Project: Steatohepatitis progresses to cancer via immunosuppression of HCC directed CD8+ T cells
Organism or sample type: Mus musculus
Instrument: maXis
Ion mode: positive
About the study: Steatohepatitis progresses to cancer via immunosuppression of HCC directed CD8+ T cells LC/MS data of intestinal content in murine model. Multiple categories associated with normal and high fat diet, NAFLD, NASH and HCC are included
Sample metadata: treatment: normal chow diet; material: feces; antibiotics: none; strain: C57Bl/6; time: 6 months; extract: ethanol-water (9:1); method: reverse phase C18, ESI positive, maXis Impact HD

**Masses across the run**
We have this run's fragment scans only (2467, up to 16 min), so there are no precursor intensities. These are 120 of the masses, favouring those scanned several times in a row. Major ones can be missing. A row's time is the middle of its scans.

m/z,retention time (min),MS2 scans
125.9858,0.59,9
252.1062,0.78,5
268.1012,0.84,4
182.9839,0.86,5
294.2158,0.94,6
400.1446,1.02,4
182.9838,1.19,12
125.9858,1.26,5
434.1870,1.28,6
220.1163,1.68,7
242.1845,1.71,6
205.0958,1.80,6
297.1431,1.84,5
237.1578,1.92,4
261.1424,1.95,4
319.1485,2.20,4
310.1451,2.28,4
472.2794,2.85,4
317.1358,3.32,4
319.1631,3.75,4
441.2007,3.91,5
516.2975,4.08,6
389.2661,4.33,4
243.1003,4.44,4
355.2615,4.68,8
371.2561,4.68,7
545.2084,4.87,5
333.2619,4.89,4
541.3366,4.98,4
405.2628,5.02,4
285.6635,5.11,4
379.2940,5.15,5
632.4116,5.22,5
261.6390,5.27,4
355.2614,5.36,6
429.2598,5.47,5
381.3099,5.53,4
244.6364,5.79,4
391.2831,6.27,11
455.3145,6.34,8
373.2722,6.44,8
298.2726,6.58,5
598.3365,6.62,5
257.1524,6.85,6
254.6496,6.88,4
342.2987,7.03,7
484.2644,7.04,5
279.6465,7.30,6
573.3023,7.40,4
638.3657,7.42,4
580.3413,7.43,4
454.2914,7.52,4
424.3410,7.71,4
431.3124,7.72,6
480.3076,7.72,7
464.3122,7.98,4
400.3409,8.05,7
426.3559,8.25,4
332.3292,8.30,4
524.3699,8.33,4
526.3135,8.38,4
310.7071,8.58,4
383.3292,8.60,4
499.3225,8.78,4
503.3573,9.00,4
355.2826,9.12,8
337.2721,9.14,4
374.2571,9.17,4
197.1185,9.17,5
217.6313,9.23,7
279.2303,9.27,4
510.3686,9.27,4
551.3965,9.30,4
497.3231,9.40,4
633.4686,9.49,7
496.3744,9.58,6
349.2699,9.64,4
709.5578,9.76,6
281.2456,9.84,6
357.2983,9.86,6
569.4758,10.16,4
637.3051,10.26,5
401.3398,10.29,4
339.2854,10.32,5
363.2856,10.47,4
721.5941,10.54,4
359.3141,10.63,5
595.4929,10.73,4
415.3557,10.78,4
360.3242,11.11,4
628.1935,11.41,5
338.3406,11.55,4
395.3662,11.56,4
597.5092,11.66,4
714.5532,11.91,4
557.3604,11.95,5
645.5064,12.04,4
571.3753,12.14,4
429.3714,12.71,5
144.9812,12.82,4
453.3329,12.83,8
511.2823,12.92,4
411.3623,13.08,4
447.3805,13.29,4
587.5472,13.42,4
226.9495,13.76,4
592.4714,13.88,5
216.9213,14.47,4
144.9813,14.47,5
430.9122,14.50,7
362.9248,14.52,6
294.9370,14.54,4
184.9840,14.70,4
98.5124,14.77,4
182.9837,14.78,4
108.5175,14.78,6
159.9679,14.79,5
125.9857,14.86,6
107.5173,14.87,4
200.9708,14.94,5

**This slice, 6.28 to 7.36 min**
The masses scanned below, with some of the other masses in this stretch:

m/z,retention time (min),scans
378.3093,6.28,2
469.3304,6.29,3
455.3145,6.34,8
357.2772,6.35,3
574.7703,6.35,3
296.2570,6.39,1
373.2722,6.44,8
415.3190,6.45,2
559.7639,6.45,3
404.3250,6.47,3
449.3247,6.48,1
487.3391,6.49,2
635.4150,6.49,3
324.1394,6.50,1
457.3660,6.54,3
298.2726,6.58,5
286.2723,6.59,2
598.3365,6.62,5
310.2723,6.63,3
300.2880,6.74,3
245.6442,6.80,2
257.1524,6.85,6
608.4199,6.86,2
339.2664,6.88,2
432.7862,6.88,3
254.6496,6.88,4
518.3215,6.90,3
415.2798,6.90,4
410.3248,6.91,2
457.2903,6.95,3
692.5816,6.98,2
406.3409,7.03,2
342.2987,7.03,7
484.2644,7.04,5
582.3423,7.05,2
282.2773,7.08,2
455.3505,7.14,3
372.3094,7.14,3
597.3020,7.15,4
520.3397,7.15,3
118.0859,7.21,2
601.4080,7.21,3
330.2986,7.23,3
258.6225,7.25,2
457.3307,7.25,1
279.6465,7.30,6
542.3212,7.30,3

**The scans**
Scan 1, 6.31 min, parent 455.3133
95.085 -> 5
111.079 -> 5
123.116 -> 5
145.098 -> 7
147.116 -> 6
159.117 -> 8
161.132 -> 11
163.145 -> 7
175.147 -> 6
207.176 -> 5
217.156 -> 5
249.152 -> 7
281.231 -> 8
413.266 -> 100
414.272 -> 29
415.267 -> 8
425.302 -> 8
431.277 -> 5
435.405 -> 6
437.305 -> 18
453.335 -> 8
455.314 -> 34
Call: Ion formula probably C29H43O4+. A better scan would help confirm this. (p = 0.90)

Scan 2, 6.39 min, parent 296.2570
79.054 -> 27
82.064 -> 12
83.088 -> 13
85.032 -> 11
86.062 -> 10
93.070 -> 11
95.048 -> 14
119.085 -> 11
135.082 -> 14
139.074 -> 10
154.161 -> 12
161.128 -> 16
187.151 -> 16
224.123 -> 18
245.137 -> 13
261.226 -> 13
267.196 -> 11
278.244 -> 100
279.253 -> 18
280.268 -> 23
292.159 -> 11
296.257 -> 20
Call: Ion formula probably C18H34NO2+. (p = 0.88)

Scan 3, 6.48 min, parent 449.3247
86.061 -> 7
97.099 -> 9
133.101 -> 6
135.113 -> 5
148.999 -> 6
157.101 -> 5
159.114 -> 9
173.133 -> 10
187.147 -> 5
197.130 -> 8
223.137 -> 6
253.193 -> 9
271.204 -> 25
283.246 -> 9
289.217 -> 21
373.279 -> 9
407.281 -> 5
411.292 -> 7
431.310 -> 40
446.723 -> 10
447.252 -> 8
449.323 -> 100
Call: Ion formula probably C27H45O5+.

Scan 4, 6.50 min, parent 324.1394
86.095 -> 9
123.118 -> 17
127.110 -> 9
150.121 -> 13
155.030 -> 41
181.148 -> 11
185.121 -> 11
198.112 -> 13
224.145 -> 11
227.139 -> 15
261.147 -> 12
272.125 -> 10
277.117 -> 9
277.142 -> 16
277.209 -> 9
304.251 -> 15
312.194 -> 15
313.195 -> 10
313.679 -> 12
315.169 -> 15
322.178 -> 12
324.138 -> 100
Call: Small ions: 150.121 C5H16N3O2+, 123.118 C9H15+, 86.095 C5H12N+.

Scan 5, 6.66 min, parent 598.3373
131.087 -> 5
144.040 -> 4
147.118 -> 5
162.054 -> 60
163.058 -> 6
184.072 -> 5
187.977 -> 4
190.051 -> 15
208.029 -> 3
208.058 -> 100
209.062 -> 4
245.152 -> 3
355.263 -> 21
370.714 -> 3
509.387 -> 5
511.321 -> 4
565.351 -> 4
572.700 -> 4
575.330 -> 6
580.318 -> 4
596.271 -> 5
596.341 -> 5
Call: Ranked ion formulas (unconfirmed): C31H52NO8S+, score 0.11.

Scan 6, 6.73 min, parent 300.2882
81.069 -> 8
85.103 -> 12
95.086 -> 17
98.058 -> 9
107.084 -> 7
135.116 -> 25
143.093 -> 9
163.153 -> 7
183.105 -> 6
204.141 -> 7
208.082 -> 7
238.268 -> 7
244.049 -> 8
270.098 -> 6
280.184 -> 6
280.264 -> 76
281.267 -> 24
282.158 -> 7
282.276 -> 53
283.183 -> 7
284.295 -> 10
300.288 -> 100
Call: Ion formula C18H38NO2+; adduct and structure open.

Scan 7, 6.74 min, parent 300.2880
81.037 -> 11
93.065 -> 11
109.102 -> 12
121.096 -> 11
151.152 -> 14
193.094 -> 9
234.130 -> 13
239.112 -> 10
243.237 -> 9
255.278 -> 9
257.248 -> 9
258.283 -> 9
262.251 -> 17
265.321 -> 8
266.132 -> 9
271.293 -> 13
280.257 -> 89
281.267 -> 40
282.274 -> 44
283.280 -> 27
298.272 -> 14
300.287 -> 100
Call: Ion formula probably C18H38NO2+.

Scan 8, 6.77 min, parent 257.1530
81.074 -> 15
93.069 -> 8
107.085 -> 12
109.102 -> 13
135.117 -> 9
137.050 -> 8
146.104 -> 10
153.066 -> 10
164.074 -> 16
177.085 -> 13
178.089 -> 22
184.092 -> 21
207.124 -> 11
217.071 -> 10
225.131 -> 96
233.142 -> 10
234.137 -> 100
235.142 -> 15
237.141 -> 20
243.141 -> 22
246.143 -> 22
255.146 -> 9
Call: Small ions: 135.117 C10H15+, 109.102 C8H13+.

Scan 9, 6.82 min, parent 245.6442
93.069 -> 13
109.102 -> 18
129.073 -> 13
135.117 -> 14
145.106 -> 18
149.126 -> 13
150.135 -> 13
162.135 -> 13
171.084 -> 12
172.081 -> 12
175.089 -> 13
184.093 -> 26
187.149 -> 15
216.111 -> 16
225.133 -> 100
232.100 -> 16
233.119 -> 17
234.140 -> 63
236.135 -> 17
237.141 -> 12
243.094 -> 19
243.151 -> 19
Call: No confident match or formula.

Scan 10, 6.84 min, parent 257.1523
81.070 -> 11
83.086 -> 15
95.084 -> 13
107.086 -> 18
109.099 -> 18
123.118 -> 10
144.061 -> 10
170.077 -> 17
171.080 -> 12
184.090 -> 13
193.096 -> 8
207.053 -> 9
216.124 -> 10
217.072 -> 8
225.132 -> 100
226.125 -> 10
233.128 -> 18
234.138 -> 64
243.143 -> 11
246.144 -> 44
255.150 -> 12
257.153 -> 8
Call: Small ions: 123.118 C9H15+, 107.086 C8H11+, 83.086 C6H11+, 81.070 C6H9+.

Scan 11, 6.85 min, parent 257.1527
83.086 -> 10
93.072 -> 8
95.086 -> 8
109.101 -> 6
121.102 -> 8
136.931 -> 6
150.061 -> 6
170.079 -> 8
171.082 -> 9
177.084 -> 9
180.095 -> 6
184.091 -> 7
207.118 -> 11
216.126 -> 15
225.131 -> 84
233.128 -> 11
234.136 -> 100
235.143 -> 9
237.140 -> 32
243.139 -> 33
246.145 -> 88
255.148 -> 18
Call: Small ions: 121.102 C9H13+, 95.086 C7H11+, 83.086 C6H11+.

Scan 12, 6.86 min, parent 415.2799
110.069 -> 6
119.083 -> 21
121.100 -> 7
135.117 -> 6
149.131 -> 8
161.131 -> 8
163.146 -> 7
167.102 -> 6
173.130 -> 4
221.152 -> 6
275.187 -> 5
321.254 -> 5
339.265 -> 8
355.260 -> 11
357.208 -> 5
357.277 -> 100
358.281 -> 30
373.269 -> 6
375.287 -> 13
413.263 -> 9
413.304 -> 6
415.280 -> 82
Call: [M+Na]+ of C24H40O4; probably Deoxycholic acid, CC(CCC(=O)O)C1CCC2C3CCC4CC(O)CCC4(C)C3CC(O)C12C or a near isomer. (p = 0.72).
Candidates for C24H40O4 [M+Na]+, with the chance of each: 36% Deoxycholic acid, CC(CCC(=O)O)C1CCC2C3CCC4CC(O)CCC4(C)C3CC(O)C12C; 12% CC(CCC(=O)O)C1CCC2C3CCC4CC(O)CCC4(C)C3C(O)CC12C; 8% 11beta,12beta-Dihydroxy-5beta-cholan-24-oic Acid, CC(CCC(=O)O)C1CCC2C3CCC4CCCCC4(C)C3C(O)C(O)C12C; 6% 1beta,3alpha-Dihydroxy-5beta-cholan-24-oic Acid, CC(CCC(=O)O)C1CCC2C3CCC4CC(O)CC(O)C4(C)C3CCC12C; 5% CC(CCC(=O)O)C1CC(O)C2C3CCC4CC(O)CCC4(C)C3CCC12C; 33% other

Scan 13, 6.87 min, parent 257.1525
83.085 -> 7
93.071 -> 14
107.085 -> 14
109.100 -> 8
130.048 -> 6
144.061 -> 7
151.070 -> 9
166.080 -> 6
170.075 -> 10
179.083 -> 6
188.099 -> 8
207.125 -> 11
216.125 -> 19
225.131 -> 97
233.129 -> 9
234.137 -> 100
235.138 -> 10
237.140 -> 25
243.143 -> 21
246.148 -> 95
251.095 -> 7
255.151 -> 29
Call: Small ions: 93.071 C7H9+, 83.085 C6H11+.

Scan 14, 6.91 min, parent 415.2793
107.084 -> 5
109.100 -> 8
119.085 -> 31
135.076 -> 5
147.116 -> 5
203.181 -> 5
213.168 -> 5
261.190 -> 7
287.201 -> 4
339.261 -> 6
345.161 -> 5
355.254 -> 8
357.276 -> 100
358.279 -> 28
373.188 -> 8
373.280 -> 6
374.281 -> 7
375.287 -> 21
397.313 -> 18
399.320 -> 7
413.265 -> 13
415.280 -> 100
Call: [M+Na]+ of C24H40O4; probably Deoxycholic acid, CC(CCC(=O)O)C1CCC2C3CCC4CC(O)CCC4(C)C3CC(O)C12C or a near isomer. (p = 0.71). Class: Steroids and steroid derivatives.
Candidates for C24H40O4 [M+Na]+, with the chance of each: 36% Deoxycholic acid, CC(CCC(=O)O)C1CCC2C3CCC4CC(O)CCC4(C)C3CC(O)C12C; 12% CC(CCC(=O)O)C1CCC2C3CCC4CC(O)CCC4(C)C3C(O)CC12C; 8% 11beta,12beta-Dihydroxy-5beta-cholan-24-oic Acid, CC(CCC(=O)O)C1CCC2C3CCC4CCCCC4(C)C3C(O)C(O)C12C; 6% 1beta,3alpha-Dihydroxy-5beta-cholan-24-oic Acid, CC(CCC(=O)O)C1CCC2C3CCC4CC(O)CC(O)C4(C)C3CCC12C; 5% CC(CCC(=O)O)C1CC(O)C2C3CCC4CC(O)CCC4(C)C3CCC12C; 33% other

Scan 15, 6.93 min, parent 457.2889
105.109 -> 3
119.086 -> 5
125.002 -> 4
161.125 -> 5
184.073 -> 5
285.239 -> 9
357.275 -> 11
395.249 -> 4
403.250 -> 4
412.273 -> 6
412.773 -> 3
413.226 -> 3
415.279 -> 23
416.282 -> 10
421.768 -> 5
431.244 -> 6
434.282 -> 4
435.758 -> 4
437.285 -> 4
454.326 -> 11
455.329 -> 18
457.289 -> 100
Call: Neutral losses: HF to 437.285, C2H2O to 415.279.

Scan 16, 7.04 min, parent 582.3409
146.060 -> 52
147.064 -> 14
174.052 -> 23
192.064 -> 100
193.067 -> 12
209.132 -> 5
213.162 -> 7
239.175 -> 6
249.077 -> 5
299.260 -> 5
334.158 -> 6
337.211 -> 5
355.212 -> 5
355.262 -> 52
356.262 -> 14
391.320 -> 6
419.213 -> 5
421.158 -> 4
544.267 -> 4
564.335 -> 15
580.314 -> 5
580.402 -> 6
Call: Ranked ion formulas (unconfirmed): C31H52NO7S+, score 0.11. Neutral losses: H2O to 564.335.

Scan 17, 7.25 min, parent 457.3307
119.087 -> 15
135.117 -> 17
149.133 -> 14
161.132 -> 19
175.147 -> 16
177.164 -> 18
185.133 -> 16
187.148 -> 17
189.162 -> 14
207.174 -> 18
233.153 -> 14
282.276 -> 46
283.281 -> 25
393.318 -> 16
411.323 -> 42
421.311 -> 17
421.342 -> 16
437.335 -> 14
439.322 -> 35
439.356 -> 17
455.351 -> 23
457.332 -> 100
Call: Ion formula C29H45O4+; adduct and structure open. A better scan would help confirm this. (p = 0.94)

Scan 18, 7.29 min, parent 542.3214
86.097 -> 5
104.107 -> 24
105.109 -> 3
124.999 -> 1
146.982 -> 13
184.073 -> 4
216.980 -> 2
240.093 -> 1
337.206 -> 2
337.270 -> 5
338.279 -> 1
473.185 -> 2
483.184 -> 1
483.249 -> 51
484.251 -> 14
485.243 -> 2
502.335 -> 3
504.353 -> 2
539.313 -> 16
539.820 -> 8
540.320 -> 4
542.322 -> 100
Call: C26H50NNaO7P+; most likely C26H50NO7P as [M+Na]+. No structure assigned. (p = 0.95)

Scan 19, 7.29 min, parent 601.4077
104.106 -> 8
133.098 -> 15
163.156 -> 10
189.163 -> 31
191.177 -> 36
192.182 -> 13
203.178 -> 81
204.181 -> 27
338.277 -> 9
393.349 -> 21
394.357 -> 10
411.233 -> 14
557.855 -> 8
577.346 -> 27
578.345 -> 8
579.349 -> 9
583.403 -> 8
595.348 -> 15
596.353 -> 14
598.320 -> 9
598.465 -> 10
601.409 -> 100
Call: Ion formula probably C36H57O7+. (p = 0.86)

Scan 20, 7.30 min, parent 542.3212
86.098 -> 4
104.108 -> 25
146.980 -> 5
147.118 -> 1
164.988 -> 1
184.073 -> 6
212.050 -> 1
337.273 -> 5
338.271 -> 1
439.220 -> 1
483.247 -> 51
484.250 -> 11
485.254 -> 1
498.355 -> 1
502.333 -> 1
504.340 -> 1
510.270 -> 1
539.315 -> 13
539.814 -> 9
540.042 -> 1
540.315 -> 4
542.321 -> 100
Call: C26H50NNaO7P+; most likely C26H50NO7P as [M+Na]+. No structure assigned. (p = 0.95) Class: Glycerophospholipids.

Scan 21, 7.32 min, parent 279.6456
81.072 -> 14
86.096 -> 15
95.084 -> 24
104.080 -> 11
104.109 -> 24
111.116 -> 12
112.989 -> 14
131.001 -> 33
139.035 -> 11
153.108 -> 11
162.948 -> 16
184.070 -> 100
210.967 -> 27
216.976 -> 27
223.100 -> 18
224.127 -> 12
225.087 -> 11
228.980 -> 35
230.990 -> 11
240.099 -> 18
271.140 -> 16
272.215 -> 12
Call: Unknown.

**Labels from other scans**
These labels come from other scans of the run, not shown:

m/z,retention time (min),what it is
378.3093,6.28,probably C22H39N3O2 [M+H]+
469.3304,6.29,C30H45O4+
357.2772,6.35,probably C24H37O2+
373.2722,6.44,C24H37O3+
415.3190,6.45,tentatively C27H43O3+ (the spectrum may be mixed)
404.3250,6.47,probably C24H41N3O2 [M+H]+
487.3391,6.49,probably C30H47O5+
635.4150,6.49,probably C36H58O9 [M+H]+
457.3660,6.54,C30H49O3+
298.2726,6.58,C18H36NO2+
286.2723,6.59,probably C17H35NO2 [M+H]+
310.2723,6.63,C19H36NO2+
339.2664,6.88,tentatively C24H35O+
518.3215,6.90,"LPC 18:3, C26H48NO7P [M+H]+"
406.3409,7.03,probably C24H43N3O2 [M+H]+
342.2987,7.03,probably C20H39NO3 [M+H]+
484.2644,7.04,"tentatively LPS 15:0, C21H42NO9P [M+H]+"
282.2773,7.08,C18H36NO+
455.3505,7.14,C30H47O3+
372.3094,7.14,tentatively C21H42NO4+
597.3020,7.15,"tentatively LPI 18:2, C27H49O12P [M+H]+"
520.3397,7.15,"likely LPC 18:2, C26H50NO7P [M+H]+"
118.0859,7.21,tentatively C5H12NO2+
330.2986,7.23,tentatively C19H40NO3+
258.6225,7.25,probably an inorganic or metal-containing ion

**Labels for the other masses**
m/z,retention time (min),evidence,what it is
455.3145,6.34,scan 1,tentatively C29H43O4+
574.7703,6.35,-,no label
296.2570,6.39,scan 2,tentatively C18H34NO2+
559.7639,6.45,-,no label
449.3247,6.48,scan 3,tentatively C27H45O5+
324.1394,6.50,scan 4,no label
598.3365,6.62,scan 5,no label
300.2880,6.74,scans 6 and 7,probably C18H38NO2+
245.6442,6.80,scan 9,no label
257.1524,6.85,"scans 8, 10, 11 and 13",no label
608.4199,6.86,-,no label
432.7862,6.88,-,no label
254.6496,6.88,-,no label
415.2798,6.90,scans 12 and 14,"likely Deoxycholic acid or an isomer, C24H40O4 [M+Na]+"
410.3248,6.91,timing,probably [M+NH4]+ of the molecule that gives 415.2798 (likely Deoxycholic acid or an isomer)
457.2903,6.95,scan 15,no label
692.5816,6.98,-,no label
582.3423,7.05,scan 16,no label
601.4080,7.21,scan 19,tentatively C36H57O7+
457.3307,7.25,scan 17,probably C29H45O4+
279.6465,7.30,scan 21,no label
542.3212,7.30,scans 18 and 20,probably C26H50NO7P [M+Na]+

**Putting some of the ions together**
- At 6.90 min, 2 masses probably come from one molecule, likely Deoxycholic acid or an isomer (C24H40O4): 415.2798 [M+Na]+ and 410.3248 [M+NH4]+.